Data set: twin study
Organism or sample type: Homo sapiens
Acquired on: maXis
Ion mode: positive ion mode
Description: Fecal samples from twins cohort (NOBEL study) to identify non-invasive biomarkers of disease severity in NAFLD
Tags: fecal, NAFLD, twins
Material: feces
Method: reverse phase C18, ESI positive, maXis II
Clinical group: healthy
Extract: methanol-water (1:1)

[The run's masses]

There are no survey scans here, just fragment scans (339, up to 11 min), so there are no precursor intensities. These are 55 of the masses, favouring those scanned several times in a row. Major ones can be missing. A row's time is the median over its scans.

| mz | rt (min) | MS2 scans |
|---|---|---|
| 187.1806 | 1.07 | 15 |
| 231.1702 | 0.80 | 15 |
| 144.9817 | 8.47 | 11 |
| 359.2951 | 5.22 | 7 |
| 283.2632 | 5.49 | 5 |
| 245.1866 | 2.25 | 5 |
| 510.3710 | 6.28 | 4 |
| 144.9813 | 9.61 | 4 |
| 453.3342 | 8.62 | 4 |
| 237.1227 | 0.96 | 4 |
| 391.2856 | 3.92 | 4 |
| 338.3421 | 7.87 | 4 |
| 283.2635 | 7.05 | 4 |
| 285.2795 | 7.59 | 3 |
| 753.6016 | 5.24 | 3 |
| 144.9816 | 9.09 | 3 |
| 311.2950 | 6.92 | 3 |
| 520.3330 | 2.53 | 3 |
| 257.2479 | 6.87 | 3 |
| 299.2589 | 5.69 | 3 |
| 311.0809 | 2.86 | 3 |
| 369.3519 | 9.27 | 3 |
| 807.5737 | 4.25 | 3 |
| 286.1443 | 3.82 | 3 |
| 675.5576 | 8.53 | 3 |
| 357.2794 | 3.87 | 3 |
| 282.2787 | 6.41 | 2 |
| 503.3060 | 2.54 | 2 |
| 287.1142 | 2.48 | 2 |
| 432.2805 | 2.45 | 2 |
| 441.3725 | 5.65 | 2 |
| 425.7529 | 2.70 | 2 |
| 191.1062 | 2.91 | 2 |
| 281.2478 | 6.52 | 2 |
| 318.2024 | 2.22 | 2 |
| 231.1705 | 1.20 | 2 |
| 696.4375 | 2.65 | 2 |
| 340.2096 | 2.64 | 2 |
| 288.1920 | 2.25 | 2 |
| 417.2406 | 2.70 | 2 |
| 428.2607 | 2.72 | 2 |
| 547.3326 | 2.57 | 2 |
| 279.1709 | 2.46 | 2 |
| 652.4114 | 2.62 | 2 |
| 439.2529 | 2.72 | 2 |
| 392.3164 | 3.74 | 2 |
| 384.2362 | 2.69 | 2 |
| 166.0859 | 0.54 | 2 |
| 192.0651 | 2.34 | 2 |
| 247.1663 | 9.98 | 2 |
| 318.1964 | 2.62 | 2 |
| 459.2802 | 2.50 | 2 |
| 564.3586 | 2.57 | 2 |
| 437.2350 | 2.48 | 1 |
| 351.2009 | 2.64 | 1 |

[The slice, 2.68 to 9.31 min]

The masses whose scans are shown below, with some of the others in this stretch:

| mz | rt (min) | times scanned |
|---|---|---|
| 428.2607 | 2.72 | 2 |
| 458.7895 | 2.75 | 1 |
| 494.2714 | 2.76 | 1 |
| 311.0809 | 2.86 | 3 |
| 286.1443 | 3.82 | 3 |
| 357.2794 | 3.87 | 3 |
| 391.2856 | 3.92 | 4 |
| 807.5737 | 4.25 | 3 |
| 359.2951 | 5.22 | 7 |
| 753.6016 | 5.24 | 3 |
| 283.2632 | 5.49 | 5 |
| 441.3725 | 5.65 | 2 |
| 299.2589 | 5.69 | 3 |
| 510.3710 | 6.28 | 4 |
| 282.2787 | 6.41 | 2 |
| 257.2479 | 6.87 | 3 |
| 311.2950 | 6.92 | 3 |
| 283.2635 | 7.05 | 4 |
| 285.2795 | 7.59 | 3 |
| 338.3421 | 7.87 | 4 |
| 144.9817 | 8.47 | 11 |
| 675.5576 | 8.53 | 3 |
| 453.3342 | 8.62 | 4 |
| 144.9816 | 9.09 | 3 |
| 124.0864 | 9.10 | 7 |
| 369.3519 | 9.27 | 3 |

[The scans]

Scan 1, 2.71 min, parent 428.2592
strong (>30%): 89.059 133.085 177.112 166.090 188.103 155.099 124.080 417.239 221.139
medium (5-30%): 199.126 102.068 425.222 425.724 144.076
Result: By mass alone: 89.059 C4H9O2+.

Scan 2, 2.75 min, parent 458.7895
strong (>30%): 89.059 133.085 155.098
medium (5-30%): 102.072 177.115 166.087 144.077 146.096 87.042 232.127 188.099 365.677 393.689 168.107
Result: By mass alone: 146.096 C10H12N+, 89.059 C4H9O2+.

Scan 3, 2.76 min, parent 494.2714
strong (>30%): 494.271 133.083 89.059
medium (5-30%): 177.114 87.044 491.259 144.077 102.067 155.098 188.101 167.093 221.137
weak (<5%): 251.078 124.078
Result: By mass alone: 89.059 C4H9O2+, 87.044 C4H7O2+.

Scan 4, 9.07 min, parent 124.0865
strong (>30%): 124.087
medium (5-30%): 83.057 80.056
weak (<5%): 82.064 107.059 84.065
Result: The ion is C6H10N3+.

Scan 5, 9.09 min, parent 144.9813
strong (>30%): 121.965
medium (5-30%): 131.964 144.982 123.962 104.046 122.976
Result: Reads as inorganic or metal-containing ion.

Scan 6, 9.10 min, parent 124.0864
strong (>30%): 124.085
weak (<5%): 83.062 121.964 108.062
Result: The ion is C6H10N3+. This scan alone may not settle the call.

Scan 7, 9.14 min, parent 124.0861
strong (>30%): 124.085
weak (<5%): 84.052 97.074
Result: Tentative composition C6H10N3+. This scan alone may not settle the call.

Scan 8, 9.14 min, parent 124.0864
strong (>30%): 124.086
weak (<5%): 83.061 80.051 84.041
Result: The ion is C6H10N3+.

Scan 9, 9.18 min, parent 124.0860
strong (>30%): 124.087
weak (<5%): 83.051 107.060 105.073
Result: The ion is C6H10N3+. This scan alone may not settle the call.

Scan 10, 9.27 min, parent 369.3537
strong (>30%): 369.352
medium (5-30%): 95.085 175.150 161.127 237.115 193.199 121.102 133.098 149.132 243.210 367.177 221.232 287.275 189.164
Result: Tentative composition C27H45+. This scan alone may not settle the call.

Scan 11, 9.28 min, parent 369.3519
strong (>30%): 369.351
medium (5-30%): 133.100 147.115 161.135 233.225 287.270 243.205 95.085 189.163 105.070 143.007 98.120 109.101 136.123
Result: Tentative composition C27H45+.

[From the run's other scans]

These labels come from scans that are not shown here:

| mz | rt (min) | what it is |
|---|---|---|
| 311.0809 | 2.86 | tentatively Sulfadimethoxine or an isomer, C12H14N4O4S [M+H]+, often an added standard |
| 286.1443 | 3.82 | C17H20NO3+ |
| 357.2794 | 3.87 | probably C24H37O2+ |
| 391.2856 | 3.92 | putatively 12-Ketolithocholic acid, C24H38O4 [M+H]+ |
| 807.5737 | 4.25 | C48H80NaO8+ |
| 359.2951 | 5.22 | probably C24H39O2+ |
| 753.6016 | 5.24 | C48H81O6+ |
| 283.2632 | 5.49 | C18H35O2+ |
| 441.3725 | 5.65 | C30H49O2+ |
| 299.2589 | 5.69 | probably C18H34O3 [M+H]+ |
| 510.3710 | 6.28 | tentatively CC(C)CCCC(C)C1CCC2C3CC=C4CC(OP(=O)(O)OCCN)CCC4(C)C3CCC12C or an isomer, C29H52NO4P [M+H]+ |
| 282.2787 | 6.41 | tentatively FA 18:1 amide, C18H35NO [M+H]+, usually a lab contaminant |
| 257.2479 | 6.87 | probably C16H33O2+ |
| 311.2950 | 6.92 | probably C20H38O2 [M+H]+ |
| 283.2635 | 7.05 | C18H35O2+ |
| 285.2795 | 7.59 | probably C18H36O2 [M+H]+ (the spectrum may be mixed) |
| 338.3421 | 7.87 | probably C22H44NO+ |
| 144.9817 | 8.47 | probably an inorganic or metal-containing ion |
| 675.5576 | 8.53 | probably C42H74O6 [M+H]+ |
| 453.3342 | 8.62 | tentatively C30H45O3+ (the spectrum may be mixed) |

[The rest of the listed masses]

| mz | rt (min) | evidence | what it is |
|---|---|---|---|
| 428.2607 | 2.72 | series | likely an ethoxylated polymer, in a series with steps of C2H4O |
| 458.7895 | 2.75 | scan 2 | not assigned |
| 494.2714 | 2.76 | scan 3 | not assigned |
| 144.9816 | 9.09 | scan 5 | probably an inorganic or metal-containing ion |
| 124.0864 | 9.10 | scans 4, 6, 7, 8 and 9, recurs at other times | probably C6H10N3+ (perhaps background, or a peak's tail) |
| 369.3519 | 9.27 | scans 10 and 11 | tentatively C27H45+ |